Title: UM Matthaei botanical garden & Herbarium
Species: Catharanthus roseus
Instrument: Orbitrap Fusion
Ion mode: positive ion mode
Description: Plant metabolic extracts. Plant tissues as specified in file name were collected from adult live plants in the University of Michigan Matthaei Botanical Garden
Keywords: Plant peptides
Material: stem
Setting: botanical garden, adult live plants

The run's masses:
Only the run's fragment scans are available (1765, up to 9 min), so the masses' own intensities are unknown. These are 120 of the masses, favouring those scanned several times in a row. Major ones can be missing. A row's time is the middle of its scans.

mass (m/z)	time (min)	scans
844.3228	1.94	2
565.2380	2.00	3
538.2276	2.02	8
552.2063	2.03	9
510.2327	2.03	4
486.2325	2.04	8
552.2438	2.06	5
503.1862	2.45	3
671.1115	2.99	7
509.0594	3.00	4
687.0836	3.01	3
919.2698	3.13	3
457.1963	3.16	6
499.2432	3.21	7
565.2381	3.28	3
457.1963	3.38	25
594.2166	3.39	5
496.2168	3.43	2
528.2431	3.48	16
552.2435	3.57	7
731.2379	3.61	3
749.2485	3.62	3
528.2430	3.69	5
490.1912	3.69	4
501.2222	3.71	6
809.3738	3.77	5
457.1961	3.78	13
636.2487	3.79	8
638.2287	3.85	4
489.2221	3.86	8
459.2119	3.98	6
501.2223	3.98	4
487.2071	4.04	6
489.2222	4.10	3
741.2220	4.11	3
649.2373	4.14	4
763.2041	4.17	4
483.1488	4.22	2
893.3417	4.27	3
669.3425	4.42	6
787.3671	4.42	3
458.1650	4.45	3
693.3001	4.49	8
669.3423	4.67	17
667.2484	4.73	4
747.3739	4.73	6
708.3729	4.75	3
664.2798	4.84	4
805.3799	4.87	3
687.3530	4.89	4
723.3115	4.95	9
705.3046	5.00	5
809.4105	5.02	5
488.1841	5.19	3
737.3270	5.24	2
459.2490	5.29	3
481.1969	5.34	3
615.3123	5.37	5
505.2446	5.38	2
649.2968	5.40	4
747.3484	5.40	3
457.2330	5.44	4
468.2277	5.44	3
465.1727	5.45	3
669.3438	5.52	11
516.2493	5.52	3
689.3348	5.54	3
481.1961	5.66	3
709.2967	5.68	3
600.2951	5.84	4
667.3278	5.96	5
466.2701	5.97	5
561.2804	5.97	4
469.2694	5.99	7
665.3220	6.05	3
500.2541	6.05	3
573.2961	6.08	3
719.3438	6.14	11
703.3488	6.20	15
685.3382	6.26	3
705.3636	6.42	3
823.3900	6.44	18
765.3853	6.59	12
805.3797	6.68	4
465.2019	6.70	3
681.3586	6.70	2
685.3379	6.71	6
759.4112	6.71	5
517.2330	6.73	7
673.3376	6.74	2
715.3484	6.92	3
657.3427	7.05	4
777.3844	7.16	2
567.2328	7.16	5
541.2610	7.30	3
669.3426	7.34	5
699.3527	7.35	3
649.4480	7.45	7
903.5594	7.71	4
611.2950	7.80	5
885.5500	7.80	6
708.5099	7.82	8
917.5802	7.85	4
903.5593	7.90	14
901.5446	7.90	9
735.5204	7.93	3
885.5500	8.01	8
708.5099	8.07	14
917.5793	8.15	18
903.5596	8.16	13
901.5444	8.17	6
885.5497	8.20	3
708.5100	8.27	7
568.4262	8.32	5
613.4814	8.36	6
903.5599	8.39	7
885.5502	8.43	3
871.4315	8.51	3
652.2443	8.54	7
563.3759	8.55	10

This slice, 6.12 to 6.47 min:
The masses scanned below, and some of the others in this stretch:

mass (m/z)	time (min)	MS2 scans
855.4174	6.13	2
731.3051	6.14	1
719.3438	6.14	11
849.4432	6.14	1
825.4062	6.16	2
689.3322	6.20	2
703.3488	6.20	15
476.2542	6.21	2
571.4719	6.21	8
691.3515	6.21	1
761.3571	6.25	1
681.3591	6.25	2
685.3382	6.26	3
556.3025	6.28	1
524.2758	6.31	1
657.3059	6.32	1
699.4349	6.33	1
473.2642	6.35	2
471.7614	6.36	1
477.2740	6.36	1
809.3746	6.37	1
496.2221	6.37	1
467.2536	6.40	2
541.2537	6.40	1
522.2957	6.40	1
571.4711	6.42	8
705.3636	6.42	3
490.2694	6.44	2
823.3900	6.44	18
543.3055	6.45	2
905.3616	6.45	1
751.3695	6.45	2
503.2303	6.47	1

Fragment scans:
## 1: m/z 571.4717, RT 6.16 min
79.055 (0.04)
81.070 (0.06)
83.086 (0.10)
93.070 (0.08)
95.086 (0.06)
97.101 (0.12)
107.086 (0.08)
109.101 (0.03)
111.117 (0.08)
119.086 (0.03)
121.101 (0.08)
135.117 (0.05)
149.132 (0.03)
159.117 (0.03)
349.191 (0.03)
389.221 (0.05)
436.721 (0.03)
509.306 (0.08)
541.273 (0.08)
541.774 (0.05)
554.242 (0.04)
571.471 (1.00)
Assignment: Ion formula probably C37H63O4+.
Fragment ions:
- 571.471 = C37H63O4+ (precursor)
- 159.117 = C12H15+
- 149.132 = C11H17+
- 135.117 = C10H15+
- 121.101 = C9H13+
- 119.086 = C9H11+
- 111.117 = C8H15+
- 109.101 = C8H13+
- 107.086 = C8H11+
- 97.101 = C7H13+
- 95.086 = C7H11+
- 93.070 = C7H9+
- 83.086 = C6H11+
- 81.070 = C6H9+
- 79.055 = C6H7+

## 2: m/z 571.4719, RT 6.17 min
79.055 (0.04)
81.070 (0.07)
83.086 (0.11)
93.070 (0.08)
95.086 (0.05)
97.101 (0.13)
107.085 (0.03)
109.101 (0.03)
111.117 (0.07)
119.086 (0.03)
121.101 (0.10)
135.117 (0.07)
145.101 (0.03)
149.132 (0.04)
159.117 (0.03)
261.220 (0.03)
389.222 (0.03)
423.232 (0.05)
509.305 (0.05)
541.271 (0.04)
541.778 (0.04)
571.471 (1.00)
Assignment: Ion formula probably C37H63O4+.
Fragment ions:
- 571.471 = C37H63O4+ (precursor)
- 261.220 = C18H29O+
- 159.117 = C12H15+
- 149.132 = C11H17+
- 145.101 = C11H13+
- 135.117 = C10H15+
- 121.101 = C9H13+
- 119.086 = C9H11+
- 111.117 = C8H15+
- 109.101 = C8H13+
- 107.085 = C8H11+
- 97.101 = C7H13+
- 95.086 = C7H11+
- 93.070 = C7H9+
- 83.086 = C6H11+
- 81.070 = C6H9+
- 79.055 = C6H7+

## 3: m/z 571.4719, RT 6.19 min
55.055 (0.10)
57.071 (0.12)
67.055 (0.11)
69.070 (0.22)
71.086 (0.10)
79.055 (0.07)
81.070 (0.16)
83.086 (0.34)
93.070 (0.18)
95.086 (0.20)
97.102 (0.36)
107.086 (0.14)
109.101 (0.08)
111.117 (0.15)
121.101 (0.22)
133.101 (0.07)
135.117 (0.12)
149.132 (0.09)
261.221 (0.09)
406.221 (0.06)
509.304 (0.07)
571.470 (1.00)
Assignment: Ion formula probably C37H63O4+.
Fragment ions:
- 571.470 = C37H63O4+ (precursor)
- 261.221 = C18H29O+
- 149.132 = C11H17+
- 135.117 = C10H15+
- 133.101 = C10H13+
- 121.101 = C9H13+
- 111.117 = C8H15+
- 109.101 = C8H13+
- 107.086 = C8H11+
- 97.102 = C7H13+
- 95.086 = C7H11+
- 93.070 = C7H9+
- 83.086 = C6H11+
- 81.070 = C6H9+
- 79.055 = C6H7+
- 71.086 = C5H11+
- 69.070 = C5H9+
- 67.055 = C5H7+
- 57.071 = C4H9+
- 55.055 = C4H7+

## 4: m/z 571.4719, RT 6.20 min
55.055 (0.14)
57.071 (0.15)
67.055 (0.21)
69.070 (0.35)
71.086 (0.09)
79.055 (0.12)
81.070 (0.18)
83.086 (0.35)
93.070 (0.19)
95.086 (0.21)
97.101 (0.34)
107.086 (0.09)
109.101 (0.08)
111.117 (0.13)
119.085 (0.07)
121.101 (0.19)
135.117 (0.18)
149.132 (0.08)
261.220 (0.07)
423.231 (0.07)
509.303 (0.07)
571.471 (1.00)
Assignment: Ion formula probably C37H63O4+.
Fragment ions:
- 571.471 = C37H63O4+ (precursor)
- 149.132 = C11H17+
- 135.117 = C10H15+
- 121.101 = C9H13+
- 119.085 = C9H11+
- 111.117 = C8H15+
- 109.101 = C8H13+
- 107.086 = C8H11+
- 97.101 = C7H13+
- 95.086 = C7H11+
- 93.070 = C7H9+
- 83.086 = C6H11+
- 81.070 = C6H9+
- 79.055 = C6H7+
- 71.086 = C5H11+
- 69.070 = C5H9+
- 67.055 = C5H7+
- 57.071 = C4H9+
- 55.055 = C4H7+

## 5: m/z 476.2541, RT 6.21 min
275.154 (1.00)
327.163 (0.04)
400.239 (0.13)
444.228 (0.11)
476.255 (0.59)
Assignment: Mass differences fit CH4O to 444.228. Tentative formulas, best first: C28H34N3O4+, score 0.53; C21H44KNO6P+, score 0.26. The first would be C28H33N3O4 as [M+H]+. If C28H34N3O4+: assigned ions: 444.228 C27H30N3O3+, 400.239 C26H30N3O+, 275.154 C19H19N2+. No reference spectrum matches.

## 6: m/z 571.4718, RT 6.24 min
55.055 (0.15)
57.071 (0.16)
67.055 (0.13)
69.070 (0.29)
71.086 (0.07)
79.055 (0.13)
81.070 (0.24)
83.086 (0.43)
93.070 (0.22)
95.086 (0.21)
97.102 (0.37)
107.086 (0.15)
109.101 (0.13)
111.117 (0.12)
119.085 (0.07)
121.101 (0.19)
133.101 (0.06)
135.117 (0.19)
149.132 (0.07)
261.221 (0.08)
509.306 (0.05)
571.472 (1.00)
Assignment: Ion formula probably C37H63O4+.
Fragment ions:
- 571.472 = C37H63O4+ (precursor)
- 261.221 = C18H29O+
- 149.132 = C11H17+
- 135.117 = C10H15+
- 133.101 = C10H13+
- 121.101 = C9H13+
- 119.085 = C9H11+
- 111.117 = C8H15+
- 109.101 = C8H13+
- 107.086 = C8H11+
- 97.102 = C7H13+
- 95.086 = C7H11+
- 93.070 = C7H9+
- 83.086 = C6H11+
- 81.070 = C6H9+
- 79.055 = C6H7+
- 71.086 = C5H11+
- 69.070 = C5H9+
- 67.055 = C5H7+
- 57.071 = C4H9+
- 55.055 = C4H7+

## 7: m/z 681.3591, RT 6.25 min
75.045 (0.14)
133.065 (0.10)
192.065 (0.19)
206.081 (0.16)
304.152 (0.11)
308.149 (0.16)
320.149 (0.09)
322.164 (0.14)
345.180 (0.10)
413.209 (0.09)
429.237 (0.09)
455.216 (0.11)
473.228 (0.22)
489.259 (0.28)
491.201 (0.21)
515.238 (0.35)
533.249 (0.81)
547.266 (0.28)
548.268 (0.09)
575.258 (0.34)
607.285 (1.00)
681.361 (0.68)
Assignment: Fragments with one fitting formula: 75.045 C3H7O2+. Tentative formulas, best first: C34H53N2O12+, score 0.11. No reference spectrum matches.

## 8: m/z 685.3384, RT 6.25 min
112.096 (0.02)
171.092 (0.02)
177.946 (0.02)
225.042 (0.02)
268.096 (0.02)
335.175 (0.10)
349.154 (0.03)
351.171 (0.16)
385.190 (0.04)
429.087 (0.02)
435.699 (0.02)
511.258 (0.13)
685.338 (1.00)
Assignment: Ion formula C42H45N4O5+; adduct and structure open. This ion alone may not settle the call.
Fragment ions:
- 685.338 = C42H45N4O5+ (precursor)
- 511.258 = C32H35N2O4+
- 385.190 = C25H25N2O2+
- 351.171 = C21H23N2O3+
- 349.154 = C21H21N2O3+
- 335.175 = C21H23N2O2+
- 268.096 = C16H14NO3+
- 225.042 = C13H7NO3+•
- 171.092 = C11H11N2+

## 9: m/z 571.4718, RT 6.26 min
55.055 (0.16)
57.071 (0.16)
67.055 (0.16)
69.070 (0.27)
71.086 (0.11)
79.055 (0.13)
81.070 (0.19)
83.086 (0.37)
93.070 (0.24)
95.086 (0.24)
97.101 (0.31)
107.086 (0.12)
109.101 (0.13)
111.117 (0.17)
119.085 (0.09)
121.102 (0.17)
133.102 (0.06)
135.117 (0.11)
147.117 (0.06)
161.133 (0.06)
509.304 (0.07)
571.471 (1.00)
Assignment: Ion formula probably C37H63O4+.
Fragment ions:
- 571.471 = C37H63O4+ (precursor)
- 161.133 = C12H17+
- 147.117 = C11H15+
- 135.117 = C10H15+
- 133.102 = C10H13+
- 121.102 = C9H13+
- 119.085 = C9H11+
- 111.117 = C8H15+
- 109.101 = C8H13+
- 107.086 = C8H11+
- 97.101 = C7H13+
- 95.086 = C7H11+
- 93.070 = C7H9+
- 83.086 = C6H11+
- 81.070 = C6H9+
- 79.055 = C6H7+
- 71.086 = C5H11+
- 69.070 = C5H9+
- 67.055 = C5H7+
- 57.071 = C4H9+
- 55.055 = C4H7+

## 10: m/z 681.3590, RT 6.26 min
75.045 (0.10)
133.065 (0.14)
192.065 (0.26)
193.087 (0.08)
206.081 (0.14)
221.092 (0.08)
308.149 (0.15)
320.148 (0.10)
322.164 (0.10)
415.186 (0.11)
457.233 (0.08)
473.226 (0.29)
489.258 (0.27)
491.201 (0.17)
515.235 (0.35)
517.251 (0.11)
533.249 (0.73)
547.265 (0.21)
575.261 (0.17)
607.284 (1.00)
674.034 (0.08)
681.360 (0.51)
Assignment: Fragments with one fitting formula: 75.045 C3H7O2+. Tentative formulas, best first: C34H53N2O12+, score 0.11. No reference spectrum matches.

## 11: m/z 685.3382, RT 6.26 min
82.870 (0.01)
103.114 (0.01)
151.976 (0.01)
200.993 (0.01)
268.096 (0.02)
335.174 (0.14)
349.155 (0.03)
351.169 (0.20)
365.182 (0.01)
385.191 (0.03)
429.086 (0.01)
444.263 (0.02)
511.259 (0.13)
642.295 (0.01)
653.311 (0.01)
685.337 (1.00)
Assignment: Ion formula C42H45N4O5+; adduct and structure open. This ion alone may not settle the call.
Fragment ions:
- 685.337 = C42H45N4O5+ (precursor)
- 653.311 = C41H41N4O4+ (CH4O lost)
- 642.295 = C40H40N3O5+ (C2H5N lost)
- 511.259 = C32H35N2O4+
- 385.191 = C25H25N2O2+
- 365.182 = C17H25N4O5+
- 351.169 = C21H23N2O3+
- 349.155 = C21H21N2O3+
- 335.174 = C21H23N2O2+

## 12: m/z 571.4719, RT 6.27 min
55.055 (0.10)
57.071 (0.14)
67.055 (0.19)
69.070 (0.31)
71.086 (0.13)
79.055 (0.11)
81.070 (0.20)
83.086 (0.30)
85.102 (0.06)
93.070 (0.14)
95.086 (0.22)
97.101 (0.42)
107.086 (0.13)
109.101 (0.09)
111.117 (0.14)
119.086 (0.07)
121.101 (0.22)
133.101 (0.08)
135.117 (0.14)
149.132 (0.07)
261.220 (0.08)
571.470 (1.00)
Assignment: Ion formula probably C37H63O4+.
Fragment ions:
- 571.470 = C37H63O4+ (precursor)
- 149.132 = C11H17+
- 135.117 = C10H15+
- 133.101 = C10H13+
- 121.101 = C9H13+
- 119.086 = C9H11+
- 111.117 = C8H15+
- 109.101 = C8H13+
- 107.086 = C8H11+
- 97.101 = C7H13+
- 95.086 = C7H11+
- 93.070 = C7H9+
- 85.102 = C6H13+
- 83.086 = C6H11+
- 81.070 = C6H9+
- 79.055 = C6H7+
- 71.086 = C5H11+
- 69.070 = C5H9+
- 67.055 = C5H7+
- 57.071 = C4H9+
- 55.055 = C4H7+

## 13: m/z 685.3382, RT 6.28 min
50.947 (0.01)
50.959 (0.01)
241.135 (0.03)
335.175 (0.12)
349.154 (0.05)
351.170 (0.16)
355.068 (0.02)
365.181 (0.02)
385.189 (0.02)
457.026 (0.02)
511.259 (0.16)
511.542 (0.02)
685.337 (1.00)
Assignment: Ion formula probably C42H45N4O5+. This ion alone may not settle the call.
Fragment ions:
- 685.337 = C42H45N4O5+ (precursor)
- 511.259 = C32H35N2O4+
- 365.181 = C17H25N4O5+
- 351.170 = C21H23N2O3+
- 349.154 = C21H21N2O3+
- 335.175 = C21H23N2O2+
- 241.135 = C15H17N2O+

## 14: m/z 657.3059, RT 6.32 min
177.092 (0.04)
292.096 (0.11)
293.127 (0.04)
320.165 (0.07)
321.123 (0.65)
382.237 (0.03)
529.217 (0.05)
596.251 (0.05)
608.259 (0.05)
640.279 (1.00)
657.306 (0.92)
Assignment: Mass differences fit NH3 to 640.279. Tentative formulas, best first: C36H45F3N2O4P+, score 0.13. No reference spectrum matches.

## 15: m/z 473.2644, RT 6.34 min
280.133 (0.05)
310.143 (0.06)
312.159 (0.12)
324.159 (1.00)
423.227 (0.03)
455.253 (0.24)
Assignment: Ion formula probably C26H37N2O6+.
Fragment ions:
- 455.253 = C26H35N2O5+ (H2O lost)
- 324.159 = C20H22NO3+
- 312.159 = C19H22NO3+
- 310.143 = C19H20NO3+
- 280.133 = C18H18NO2+

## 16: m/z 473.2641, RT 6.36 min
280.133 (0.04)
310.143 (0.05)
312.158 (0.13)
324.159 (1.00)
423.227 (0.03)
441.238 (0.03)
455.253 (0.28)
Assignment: Ion formula probably C26H37N2O6+.
Fragment ions:
- 455.253 = C26H35N2O5+ (H2O lost)
- 324.159 = C20H22NO3+
- 312.158 = C19H22NO3+
- 310.143 = C19H20NO3+
- 280.133 = C18H18NO2+

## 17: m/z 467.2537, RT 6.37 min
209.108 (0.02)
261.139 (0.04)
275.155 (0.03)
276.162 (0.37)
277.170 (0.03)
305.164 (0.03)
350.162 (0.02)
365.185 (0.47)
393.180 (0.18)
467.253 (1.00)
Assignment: Tentative formulas, best first: C27H35N2O5+, score 0.79; C23H41NaO6P+, score 0.16. The first would be C27H34N2O5 as [M+H]+. If C27H35N2O5+: assigned ions: 393.180 C23H25N2O4+, 365.185 C22H25N2O3+, 305.164 C20H21N2O+, 277.170 C19H21N2+, 275.155 C19H19N2+, 261.139 C18H17N2+. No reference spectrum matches.

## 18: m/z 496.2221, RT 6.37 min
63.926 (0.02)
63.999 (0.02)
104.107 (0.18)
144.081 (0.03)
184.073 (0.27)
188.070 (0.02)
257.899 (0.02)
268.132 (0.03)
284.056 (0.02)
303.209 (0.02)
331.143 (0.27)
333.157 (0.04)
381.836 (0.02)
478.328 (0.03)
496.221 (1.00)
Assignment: Fragments with one fitting formula: 144.081 C10H10N+, 104.107 C5H14NO+. Tentative formulas, best first: C21H38NO10S+, score 0.09. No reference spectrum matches.

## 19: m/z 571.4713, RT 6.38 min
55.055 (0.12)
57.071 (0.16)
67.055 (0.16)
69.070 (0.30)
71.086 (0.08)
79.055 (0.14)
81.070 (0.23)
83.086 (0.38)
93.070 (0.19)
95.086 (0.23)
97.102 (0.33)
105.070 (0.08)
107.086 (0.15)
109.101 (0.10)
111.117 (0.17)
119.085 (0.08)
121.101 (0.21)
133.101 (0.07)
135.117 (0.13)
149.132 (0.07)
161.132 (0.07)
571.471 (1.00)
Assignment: Ion formula probably C37H63O4+.
Fragment ions:
- 571.471 = C37H63O4+ (precursor)
- 161.132 = C12H17+
- 149.132 = C11H17+
- 135.117 = C10H15+
- 133.101 = C10H13+
- 121.101 = C9H13+
- 119.085 = C9H11+
- 111.117 = C8H15+
- 109.101 = C8H13+
- 107.086 = C8H11+
- 105.070 = C8H9+
- 97.102 = C7H13+
- 95.086 = C7H11+
- 93.070 = C7H9+
- 83.086 = C6H11+
- 81.070 = C6H9+
- 79.055 = C6H7+
- 71.086 = C5H11+
- 69.070 = C5H9+
- 67.055 = C5H7+
- 57.071 = C4H9+
- 55.055 = C4H7+

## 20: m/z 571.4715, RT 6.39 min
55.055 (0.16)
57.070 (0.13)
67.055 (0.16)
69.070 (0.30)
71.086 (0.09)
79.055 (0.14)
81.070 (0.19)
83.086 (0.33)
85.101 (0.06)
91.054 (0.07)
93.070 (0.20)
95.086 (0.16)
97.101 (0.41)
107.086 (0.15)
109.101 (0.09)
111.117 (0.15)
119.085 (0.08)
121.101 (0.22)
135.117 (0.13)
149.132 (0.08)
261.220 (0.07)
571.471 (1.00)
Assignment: Ion formula probably C37H63O4+.
Fragment ions:
- 571.471 = C37H63O4+ (precursor)
- 149.132 = C11H17+
- 135.117 = C10H15+
- 121.101 = C9H13+
- 119.085 = C9H11+
- 111.117 = C8H15+
- 109.101 = C8H13+
- 107.086 = C8H11+
- 97.101 = C7H13+
- 95.086 = C7H11+
- 93.070 = C7H9+
- 91.054 = C7H7+
- 85.101 = C6H13+
- 83.086 = C6H11+
- 81.070 = C6H9+
- 79.055 = C6H7+
- 71.086 = C5H11+
- 69.070 = C5H9+
- 67.055 = C5H7+
- 57.070 = C4H9+
- 55.055 = C4H7+

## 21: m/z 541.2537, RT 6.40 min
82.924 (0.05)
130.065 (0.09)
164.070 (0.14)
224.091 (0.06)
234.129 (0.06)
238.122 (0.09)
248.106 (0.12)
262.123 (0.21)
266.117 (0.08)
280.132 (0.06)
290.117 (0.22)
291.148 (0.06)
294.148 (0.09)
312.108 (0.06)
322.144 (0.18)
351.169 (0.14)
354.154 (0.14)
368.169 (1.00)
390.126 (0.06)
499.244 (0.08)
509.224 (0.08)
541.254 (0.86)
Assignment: Fragments with one fitting formula: 130.065 C9H8N+. Tentative formulas, best first: C29H37N2O8+, score 0.18. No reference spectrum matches.

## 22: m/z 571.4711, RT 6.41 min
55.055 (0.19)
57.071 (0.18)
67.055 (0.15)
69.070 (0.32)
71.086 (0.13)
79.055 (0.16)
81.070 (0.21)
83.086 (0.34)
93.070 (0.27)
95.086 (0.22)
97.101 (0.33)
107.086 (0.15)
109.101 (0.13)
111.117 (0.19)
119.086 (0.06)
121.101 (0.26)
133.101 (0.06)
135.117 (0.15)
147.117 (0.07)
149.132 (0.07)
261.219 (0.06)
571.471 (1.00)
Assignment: Ion formula probably C37H63O4+.
Fragment ions:
- 571.471 = C37H63O4+ (precursor)
- 149.132 = C11H17+
- 147.117 = C11H15+
- 135.117 = C10H15+
- 133.101 = C10H13+
- 121.101 = C9H13+
- 119.086 = C9H11+
- 111.117 = C8H15+
- 109.101 = C8H13+
- 107.086 = C8H11+
- 97.101 = C7H13+
- 95.086 = C7H11+
- 93.070 = C7H9+
- 83.086 = C6H11+
- 81.070 = C6H9+
- 79.055 = C6H7+
- 71.086 = C5H11+
- 69.070 = C5H9+
- 67.055 = C5H7+
- 57.071 = C4H9+
- 55.055 = C4H7+

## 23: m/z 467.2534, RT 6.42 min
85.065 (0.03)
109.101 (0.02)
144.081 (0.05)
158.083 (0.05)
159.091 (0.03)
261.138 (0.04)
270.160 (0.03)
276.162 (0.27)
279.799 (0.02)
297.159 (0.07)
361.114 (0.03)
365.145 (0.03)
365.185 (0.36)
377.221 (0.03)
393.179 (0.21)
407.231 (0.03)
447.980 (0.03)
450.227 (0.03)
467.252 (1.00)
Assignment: Ion formula probably C27H35N2O5+. This scan alone may not settle the call.
Fragment ions:
- 467.252 = C27H35N2O5+ (precursor)
- 450.227 = C27H32NO5+ (NH3 lost)
- 407.231 = C25H31N2O3+ (C2H4O2 lost)
- 365.185 = C22H25N2O3+
- 297.159 = C18H21N2O2+
- 276.162 = C19H20N2+•
- 261.138 = C18H17N2+
- 159.091 = C10H11N2+
- 144.081 = C10H10N+
- 109.101 = C8H13+
- 85.065 = C5H9O+

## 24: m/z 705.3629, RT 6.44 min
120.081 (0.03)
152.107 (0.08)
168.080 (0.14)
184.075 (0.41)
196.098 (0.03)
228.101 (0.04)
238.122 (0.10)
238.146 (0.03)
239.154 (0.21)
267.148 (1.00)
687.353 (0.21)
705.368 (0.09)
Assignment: Mass differences fit H2O to 687.353. Tentative formulas, best first: C40H48F3N4O4+, score 0.89. The first would be C40H47F3N4O4 as [M+H]+. If C40H48F3N4O4+: fragments: 687.353 C40H46F3N4O3+, 267.148 C17H19N2O+, 239.154 C16H19N2+, 238.122 C16H16NO+, 184.075 C12H10NO+, 168.080 C12H10N+, 152.107 C9H14NO+. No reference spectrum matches.

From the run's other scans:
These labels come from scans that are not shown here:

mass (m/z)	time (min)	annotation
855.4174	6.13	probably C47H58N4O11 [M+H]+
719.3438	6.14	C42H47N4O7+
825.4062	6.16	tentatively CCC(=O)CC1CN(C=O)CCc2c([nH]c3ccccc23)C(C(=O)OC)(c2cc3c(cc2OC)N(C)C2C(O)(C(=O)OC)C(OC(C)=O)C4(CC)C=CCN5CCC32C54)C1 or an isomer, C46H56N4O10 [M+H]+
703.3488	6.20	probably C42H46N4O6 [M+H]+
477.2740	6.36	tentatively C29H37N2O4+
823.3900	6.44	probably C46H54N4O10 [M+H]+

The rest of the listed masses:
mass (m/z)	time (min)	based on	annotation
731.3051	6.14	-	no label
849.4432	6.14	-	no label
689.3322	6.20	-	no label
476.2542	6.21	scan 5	no label
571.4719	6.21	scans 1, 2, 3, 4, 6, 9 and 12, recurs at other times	tentatively C37H63O4+ (perhaps background, or a peak's tail)
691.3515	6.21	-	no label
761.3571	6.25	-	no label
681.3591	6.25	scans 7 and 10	no label
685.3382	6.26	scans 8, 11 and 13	probably C42H45N4O5+
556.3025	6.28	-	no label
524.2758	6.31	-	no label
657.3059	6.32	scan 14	no label
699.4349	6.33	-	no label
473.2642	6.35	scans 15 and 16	tentatively C26H37N2O6+
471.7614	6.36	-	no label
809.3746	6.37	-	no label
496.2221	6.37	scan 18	no label
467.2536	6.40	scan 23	tentatively C27H35N2O5+
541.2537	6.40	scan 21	no label
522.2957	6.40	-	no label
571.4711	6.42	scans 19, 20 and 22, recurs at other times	tentatively C37H63O4+ (perhaps background, or a peak's tail)
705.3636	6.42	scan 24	no label
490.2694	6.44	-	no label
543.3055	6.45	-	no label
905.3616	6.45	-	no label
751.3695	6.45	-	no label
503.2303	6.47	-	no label